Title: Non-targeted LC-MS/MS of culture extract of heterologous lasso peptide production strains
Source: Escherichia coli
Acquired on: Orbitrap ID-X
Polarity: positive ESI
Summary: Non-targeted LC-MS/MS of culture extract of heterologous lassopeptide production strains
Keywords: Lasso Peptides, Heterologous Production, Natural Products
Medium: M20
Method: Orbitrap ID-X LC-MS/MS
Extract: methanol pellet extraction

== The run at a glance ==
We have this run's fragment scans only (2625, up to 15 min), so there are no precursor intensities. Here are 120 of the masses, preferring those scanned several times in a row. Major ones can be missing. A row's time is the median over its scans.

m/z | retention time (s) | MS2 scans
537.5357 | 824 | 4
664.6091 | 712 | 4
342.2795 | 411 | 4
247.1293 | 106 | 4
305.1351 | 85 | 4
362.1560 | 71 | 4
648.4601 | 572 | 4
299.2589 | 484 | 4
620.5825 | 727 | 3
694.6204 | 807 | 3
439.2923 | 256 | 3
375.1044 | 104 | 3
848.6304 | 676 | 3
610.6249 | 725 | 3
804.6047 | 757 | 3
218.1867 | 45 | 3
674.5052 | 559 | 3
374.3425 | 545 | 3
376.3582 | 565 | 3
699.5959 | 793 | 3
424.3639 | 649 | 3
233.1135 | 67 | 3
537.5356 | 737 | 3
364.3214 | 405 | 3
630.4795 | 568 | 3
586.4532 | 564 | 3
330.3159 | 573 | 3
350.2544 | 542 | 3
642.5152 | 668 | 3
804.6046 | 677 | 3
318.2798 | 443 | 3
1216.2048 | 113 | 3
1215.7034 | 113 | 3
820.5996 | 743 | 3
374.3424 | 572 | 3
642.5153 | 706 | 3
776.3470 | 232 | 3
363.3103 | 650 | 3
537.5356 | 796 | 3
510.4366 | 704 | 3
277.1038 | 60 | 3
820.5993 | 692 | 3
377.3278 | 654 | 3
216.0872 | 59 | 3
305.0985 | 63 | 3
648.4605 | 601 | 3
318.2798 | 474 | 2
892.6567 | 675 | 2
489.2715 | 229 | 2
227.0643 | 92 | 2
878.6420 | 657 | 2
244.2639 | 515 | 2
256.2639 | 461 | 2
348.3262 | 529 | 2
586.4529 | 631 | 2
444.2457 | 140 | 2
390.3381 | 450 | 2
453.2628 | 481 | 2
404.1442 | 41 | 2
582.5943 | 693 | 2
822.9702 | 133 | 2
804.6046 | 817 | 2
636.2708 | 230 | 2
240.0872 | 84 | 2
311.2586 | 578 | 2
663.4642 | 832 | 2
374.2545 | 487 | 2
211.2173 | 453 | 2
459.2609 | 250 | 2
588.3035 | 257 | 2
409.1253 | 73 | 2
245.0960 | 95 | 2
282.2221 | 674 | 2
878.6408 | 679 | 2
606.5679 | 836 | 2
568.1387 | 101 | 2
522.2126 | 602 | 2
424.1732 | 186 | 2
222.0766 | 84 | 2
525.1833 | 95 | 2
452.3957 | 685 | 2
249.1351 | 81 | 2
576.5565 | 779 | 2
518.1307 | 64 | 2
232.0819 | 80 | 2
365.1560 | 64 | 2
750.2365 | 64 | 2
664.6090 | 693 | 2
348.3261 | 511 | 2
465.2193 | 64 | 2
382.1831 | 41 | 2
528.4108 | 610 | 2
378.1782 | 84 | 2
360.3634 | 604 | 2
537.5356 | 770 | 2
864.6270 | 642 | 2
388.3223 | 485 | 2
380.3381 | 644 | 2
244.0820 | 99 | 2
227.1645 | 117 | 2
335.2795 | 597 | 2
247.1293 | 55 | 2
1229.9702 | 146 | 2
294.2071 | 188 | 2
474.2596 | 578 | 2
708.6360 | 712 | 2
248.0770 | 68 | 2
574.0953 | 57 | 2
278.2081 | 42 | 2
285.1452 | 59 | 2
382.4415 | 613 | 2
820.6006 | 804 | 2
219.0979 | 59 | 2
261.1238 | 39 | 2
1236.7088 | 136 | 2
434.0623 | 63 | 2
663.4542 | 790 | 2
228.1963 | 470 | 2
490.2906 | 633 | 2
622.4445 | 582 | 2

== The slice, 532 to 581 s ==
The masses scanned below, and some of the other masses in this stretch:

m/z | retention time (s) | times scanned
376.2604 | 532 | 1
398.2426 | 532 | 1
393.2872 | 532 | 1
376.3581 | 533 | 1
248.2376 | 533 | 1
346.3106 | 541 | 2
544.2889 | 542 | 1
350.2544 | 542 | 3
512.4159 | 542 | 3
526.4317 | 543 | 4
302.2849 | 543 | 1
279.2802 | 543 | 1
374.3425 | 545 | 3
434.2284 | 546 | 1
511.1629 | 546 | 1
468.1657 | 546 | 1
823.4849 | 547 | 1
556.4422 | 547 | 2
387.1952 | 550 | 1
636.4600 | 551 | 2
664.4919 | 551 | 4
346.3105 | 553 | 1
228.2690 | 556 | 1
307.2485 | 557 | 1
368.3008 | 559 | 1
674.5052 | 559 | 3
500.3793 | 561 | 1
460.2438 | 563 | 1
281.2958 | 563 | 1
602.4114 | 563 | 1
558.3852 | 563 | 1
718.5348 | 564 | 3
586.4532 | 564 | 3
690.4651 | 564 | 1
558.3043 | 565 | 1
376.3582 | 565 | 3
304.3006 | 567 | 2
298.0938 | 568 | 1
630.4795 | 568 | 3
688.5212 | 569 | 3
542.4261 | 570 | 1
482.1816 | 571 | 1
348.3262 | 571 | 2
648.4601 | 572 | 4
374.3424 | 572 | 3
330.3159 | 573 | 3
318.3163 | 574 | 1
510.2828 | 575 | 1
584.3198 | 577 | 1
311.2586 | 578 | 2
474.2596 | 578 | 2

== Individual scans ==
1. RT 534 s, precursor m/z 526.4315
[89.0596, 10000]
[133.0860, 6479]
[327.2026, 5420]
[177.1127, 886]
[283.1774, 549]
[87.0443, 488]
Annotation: C27H60NO8+; most likely C27H56O8 as [M+NH4]+. No structure assigned. Class: Organooxygen compounds.
Possible structures for C27H56O8 [M+NH4]+ (probability): CCCCCCCCCCCCCOCCOCCOCCOCCOCCOCCOCCO (0.19) | CCCCCCCCCCCC(C)OCCOCCOCCOCCOCCOCCOCCO (in silico) (0.10) | other (0.71)
Fragment ions: 87.0443 = C4H7O2+

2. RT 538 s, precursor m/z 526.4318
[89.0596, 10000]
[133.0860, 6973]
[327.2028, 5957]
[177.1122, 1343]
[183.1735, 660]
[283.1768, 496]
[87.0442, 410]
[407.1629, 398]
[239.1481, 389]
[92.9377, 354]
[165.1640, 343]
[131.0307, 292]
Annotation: C27H60NO8+; most likely C27H56O8 as [M+NH4]+. No structure assigned. Class: Organooxygen compounds.
Possible structures for C27H56O8 [M+NH4]+ (probability): CCCCCCCCCCCCCOCCOCCOCCOCCOCCOCCOCCO (0.19) | CCCCCCCCCCCC(C)OCCOCCOCCOCCOCCOCCOCCO (in silico) (0.10) | other (0.71)
Fragment ions: 87.0442 = C4H7O2+ | 183.1735 = C12H23O+

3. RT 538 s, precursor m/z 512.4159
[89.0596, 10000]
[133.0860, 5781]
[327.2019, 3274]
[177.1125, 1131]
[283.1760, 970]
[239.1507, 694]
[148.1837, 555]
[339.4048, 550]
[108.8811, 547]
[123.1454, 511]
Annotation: C26H58NO8+; most likely C26H54O8 as [M+NH4]+. No structure assigned. Class: Organooxygen compounds.
Fragment ions: 89.0596 = C4H9O2+ | 133.0860 = C6H13O3+ | 177.1125 = C8H17O4+ | 283.1760 = C12H27O7+ | 327.2019 = C14H31O8+ (C12H27N lost)

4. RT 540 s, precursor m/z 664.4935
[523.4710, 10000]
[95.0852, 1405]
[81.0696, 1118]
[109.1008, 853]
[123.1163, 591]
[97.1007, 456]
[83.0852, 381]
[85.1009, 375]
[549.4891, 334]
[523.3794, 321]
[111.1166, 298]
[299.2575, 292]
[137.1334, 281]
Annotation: PE 30:0, C35H70NO8P, [M+H]+; phosphatidylethanolamine by its class-specific fragments.
Fragment ions: 81.0696 = C6H9+ | 95.0852 = C7H11+ | 97.1007 = C7H13+ | 109.1008 = C8H13+ | 123.1163 = C9H15+ | 523.4710 = C33H63O4+ (C2H8NO4P lost)

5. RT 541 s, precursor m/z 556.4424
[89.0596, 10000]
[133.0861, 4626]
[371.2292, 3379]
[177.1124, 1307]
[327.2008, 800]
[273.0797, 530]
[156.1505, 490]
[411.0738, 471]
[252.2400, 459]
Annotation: [M+NH4]+ of C28H58O9; probably Octaethylene glycol monododecyl ether, CCCCCCCCCCCCOCCOCCOCCOCCOCCOCCOCCOCCO or a near isomer. Class: Organooxygen compounds.
Fragment ions: 89.0596 = C4H9O2+ | 133.0861 = C6H13O3+ | 177.1124 = C8H17O4+ | 327.2008 = C14H31O8+

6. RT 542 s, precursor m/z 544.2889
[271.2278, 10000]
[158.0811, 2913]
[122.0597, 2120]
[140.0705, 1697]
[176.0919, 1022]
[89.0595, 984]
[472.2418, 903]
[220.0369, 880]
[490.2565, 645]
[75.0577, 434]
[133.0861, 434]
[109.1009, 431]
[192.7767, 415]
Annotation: Low-mass fragments fit 158.0811 C7H12NO3+, 140.0705 C7H10NO2+, 122.0597 C7H8NO+, 89.0595 C4H9O2+. Tentative formulas, best first: C28H43NNaO8+ 0.45. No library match.

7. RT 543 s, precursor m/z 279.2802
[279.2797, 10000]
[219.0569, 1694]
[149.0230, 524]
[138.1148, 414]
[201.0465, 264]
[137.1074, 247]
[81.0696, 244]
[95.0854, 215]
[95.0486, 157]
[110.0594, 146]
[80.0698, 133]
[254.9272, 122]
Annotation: Low-mass fragments fit 137.1074 C8H13N2+, 95.0854 C7H11+, 81.0696 C6H9+. No formula scored well. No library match.

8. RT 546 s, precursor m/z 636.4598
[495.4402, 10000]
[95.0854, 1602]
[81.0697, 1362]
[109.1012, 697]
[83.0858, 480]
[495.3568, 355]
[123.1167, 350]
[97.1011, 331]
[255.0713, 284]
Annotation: phosphatidylethanolamine; PE 28:0; C33H66NO8P; [M+H]+. Sum composition; the individual chains are not resolved.
Fragment ions: 81.0697 = C6H9+ | 83.0858 = C6H11+ | 95.0854 = C7H11+ | 109.1012 = C8H13+ | 495.4402 = C31H59O4+ (C2H8NO4P lost)

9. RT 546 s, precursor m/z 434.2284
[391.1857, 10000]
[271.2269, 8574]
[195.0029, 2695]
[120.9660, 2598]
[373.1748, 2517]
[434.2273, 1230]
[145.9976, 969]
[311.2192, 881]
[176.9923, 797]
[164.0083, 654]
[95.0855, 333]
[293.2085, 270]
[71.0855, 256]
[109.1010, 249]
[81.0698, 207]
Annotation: Likely the lipid LPE 13:0 (C18H38NO7P, [M+Na]+).
Fragment ions: 145.9976 = C2H6NNaO3P+ | 164.0083 = C2H8NNaO4P+ | 176.9923 = C3H7NaO5P+ | 195.0029 = C3H9NaO6P+ | 271.2269 = C16H31O3+ (C2H7NNaO4P lost) | 311.2192 = C16H32NaO4+ (C2H6NO3P lost) | 373.1748 = C16H31NaO6P+ (C2H7NO lost) | 391.1857 = C16H33NaO7P+ (C2H5N lost) | 434.2273 = C18H38NNaO7P+ (precursor)

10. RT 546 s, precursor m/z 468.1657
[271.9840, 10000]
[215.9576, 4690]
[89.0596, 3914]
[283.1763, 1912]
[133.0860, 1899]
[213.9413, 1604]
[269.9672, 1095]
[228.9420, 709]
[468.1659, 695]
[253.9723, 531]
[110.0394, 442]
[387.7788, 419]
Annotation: Low-mass fragments fit 133.0860 C6H13O3+, 89.0596 C4H9O2+. No formula scored well. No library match.

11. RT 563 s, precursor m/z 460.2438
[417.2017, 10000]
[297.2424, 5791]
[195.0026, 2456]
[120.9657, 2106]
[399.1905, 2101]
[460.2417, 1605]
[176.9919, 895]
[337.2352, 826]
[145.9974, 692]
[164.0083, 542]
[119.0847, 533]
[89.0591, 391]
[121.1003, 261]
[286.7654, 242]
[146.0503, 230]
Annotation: C20H40NNaO7P+; most likely C20H40NO7P as [M+Na]+. No structure assigned. Class: Glycerophospholipids.
Fragment ions: 119.0847 = C9H11+ | 145.9974 = C2H6NNaO3P+ | 164.0083 = C2H8NNaO4P+ | 176.9919 = C3H7NaO5P+ | 195.0026 = C3H9NaO6P+ | 297.2424 = C18H33O3+ (C2H7NNaO4P lost) | 337.2352 = C18H34NaO4+ (C2H6NO3P lost) | 399.1905 = C18H33NaO6P+ (C2H7NO lost) | 417.2017 = C18H35NaO7P+ (C2H5N lost) | 460.2417 = C20H40NNaO7P+ (precursor)

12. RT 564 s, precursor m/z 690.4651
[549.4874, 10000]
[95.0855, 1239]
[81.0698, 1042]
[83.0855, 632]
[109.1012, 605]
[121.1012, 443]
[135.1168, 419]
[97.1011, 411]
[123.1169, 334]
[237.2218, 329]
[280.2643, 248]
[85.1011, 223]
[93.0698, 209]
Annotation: Composition C32H68NO14+; not identified further. A better scan would help confirm this. Some main peaks are unassigned, so the spectrum may be mixed.

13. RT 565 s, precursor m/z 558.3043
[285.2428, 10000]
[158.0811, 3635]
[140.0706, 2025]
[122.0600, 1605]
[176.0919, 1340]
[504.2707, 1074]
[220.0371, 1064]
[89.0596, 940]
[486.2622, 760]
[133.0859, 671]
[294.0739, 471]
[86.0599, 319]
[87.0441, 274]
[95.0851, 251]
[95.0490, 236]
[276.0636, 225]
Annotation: Mass differences fit 3 H2O to 504.2707. Low-mass fragments fit 158.0811 C7H12NO3+, 140.0706 C7H10NO2+, 133.0859 C6H13O3+, 122.0600 C7H8NO+, 89.0596 C4H9O2+. Tentative formulas, best first: C24H49NO11P+ 0.38; C29H45NNaO8+ 0.09. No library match.

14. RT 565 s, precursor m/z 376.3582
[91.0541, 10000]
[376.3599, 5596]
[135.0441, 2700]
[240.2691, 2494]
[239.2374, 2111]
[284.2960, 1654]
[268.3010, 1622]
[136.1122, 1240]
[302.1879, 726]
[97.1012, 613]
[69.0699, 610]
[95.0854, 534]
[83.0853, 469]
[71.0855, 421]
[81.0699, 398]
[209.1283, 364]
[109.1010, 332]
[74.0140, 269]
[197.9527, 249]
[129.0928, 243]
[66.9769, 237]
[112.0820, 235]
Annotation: Low-mass fragments fit 136.1122 C9H14N+, 97.1012 C7H13+, 95.0854 C7H11+, 91.0541 C7H7+, 69.0699 C5H9+. Tentative formulas, best first: C25H46NO+ 0.50. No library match.

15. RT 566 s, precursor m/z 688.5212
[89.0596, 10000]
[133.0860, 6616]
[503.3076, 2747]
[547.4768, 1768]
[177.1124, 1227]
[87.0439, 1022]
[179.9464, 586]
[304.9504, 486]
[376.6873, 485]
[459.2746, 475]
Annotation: C34H74NO12+; most likely C34H70O12 as [M+NH4]+. No structure assigned. Class: Organooxygen compounds.
Possible structures for C34H70O12 [M+NH4]+ (probability): CCCCCCCCCCCCOCCOCCOCCOCCOCCOCCOCCOCCOCCOCCOCCO (0.36) | CCCCCCCCCCC(C)OCCOCCOCCOCCOCCOCCOCCOCCOCCOCCOCCO (in silico) (0.04) | other (0.60)
Fragment ions: 87.0439 = C4H7O2+ | 89.0596 = C4H9O2+ | 133.0860 = C6H13O3+ | 177.1124 = C8H17O4+ | 503.3076 = C22H47O12+ (C12H27N lost)

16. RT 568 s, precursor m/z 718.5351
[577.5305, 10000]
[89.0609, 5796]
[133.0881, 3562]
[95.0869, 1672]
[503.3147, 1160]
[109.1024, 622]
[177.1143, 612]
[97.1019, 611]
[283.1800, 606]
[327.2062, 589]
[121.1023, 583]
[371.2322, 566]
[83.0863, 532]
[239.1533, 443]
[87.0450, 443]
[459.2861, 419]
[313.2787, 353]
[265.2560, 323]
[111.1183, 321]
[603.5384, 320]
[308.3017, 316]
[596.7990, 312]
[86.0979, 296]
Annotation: Best ion formula, uncertain: C35H76NO13+. A better scan would help confirm this.

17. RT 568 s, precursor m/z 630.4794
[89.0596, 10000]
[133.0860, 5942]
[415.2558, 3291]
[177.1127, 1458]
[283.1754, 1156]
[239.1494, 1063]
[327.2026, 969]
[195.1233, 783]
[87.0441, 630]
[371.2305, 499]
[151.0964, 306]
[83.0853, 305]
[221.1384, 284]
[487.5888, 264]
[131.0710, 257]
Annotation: C31H68NO11+; most likely C31H64O11 as [M+NH4]+. No structure assigned.
Possible structures for C31H64O11 [M+NH4]+ (probability): CCCCCCCCCCCOCCOCCOCCOCCOCCOCCOCCOCCOCCOCCO (0.35) | CCCCCC(CCCCC)OCCOCCOCCOCCOCCOCCOCCOCCOCCOCCO (0.07) | other (0.58)
Fragment ions: 87.0441 = C4H7O2+ | 89.0596 = C4H9O2+ | 133.0860 = C6H13O3+ | 177.1127 = C8H17O4+ | 195.1233 = C8H19O5+ | 239.1494 = C10H23O6+ | 283.1754 = C12H27O7+

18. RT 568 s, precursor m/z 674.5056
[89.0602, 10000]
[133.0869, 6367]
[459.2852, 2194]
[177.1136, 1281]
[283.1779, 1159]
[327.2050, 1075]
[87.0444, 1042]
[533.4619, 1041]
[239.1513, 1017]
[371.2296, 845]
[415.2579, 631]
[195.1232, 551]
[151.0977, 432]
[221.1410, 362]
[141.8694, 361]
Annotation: Best ion formula, uncertain: C33H72NO12+.
Possible structures for C33H68O12 [M+NH4]+ (probability): CCCCCCCCCCCOCCOCCOCCOCCOCCOCCOCCOCCOCCOCCOCCO (0.22) | other (0.78)
Fragment ions: 87.0444 = C4H7O2+ | 89.0602 = C4H9O2+ | 177.1136 = C11H15NO+• | 195.1232 = C8H19O5+ | 239.1513 = C13H21NO3+• | 283.1779 = C15H25NO4+• | 327.2050 = C17H29NO5+•

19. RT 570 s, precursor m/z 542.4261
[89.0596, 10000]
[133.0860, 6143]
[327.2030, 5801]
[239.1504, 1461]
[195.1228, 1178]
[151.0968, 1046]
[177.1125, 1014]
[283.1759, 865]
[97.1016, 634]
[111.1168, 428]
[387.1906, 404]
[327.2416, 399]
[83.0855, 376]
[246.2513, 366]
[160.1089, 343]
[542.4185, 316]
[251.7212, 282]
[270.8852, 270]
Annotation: C27H60NO9+; most likely C27H56O9 as [M+NH4]+. No structure assigned.
Possible structures for C27H56O9 [M+NH4]+ (probability): CCCCCCCCCCCOCCOCCOCCOCCOCCOCCOCCOCCO (0.14) | other (0.86)
Fragment ions: 89.0596 = C4H9O2+ | 97.1016 = C7H13+ | 111.1168 = C8H15+ | 133.0860 = C6H13O3+ | 151.0968 = C6H15O4+ | 177.1125 = C8H17O4+ | 195.1228 = C8H19O5+ | 239.1504 = C13H21NO3+• | 283.1759 = C12H27O7+

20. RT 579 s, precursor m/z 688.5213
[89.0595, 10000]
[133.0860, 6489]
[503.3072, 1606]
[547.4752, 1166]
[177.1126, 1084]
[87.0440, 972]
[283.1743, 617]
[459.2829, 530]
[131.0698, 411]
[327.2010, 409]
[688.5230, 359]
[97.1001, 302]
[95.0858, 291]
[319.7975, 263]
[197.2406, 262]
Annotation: C34H74NO12+; most likely C34H70O12 as [M+NH4]+. No structure assigned. Class: Organooxygen compounds.
Possible structures for C34H70O12 [M+NH4]+ (probability): CCCCCCCCCCCCOCCOCCOCCOCCOCCOCCOCCOCCOCCOCCOCCO (0.36) | CCCCCCCCCCC(C)OCCOCCOCCOCCOCCOCCOCCOCCOCCOCCOCCO (in silico) (0.04) | other (0.60)
Fragment ions: 87.0440 = C4H7O2+ | 89.0595 = C4H9O2+ | 131.0698 = C6H11O3+ | 133.0860 = C6H13O3+ | 177.1126 = C8H17O4+ | 283.1743 = C12H27O7+ | 327.2010 = C14H31O8+ | 503.3072 = C22H47O12+ (C12H27N lost) | 688.5230 = C34H74NO12+ (precursor)

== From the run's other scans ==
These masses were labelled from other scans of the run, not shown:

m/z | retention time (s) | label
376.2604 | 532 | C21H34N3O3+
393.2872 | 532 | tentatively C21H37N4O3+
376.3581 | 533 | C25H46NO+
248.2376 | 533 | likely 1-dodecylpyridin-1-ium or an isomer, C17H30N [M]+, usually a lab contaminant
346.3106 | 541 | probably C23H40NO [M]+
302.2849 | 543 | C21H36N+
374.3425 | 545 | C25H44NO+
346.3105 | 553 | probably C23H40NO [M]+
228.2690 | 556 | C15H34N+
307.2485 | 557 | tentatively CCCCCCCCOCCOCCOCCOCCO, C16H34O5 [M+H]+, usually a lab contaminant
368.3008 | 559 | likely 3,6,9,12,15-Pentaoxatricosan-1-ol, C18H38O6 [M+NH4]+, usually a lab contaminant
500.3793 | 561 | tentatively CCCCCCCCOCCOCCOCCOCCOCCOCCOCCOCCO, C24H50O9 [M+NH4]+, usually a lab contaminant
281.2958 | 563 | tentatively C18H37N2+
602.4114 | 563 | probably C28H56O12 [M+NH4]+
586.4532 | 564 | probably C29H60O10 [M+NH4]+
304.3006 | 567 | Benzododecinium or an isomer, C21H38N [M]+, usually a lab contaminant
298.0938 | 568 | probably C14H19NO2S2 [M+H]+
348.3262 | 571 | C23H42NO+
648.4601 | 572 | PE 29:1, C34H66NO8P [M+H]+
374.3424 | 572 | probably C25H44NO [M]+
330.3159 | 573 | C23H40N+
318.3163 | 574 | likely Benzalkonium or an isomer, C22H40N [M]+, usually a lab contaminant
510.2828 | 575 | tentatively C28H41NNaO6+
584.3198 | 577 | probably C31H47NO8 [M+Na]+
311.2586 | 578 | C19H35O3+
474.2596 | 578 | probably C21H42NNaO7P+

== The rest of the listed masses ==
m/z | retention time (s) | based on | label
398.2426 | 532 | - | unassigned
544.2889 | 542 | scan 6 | unassigned
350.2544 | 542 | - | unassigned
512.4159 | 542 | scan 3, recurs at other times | probably C26H54O8 [M+NH4]+ (perhaps background, or a peak's tail)
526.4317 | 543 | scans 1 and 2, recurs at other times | probably C27H56O8 [M+NH4]+ (perhaps background, or a peak's tail)
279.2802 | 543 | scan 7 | unassigned
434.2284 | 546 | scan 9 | likely LPE 13:0, C18H38NO7P [M+Na]+
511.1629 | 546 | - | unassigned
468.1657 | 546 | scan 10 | unassigned
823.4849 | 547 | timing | probably [2M+H]+ of the molecule that gives 434.2284 (likely LPE 13:0)
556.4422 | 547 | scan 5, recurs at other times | likely Octaethylene glycol monododecyl ether or an isomer, C28H58O9 [M+NH4]+, usually a lab contaminant (perhaps background, or a peak's tail)
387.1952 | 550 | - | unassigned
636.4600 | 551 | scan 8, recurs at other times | PE 28:0, C33H66NO8P [M+H]+ (perhaps background, or a peak's tail)
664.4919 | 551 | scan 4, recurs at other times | PE 30:0, C35H70NO8P [M+H]+ (perhaps background, or a peak's tail)
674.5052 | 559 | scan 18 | tentatively C33H72NO12+
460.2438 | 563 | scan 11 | probably C20H40NO7P [M+Na]+
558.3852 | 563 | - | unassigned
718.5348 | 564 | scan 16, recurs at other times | tentatively C35H76NO13+ (perhaps background, or a peak's tail)
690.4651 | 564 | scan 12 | probably C32H68NO14+ (the spectrum may be mixed)
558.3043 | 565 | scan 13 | unassigned
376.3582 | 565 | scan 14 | unassigned
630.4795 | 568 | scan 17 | probably C31H64O11 [M+NH4]+
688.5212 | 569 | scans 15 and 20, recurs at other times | probably C34H70O12 [M+NH4]+ (perhaps background, or a peak's tail)
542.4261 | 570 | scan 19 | probably C27H56O9 [M+NH4]+
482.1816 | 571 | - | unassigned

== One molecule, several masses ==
- At 546 s, 2 masses probably come from one molecule, likely LPE 13:0 (C18H38NO7P): 434.2284 [M+Na]+ and 823.4849 [2M+H]+.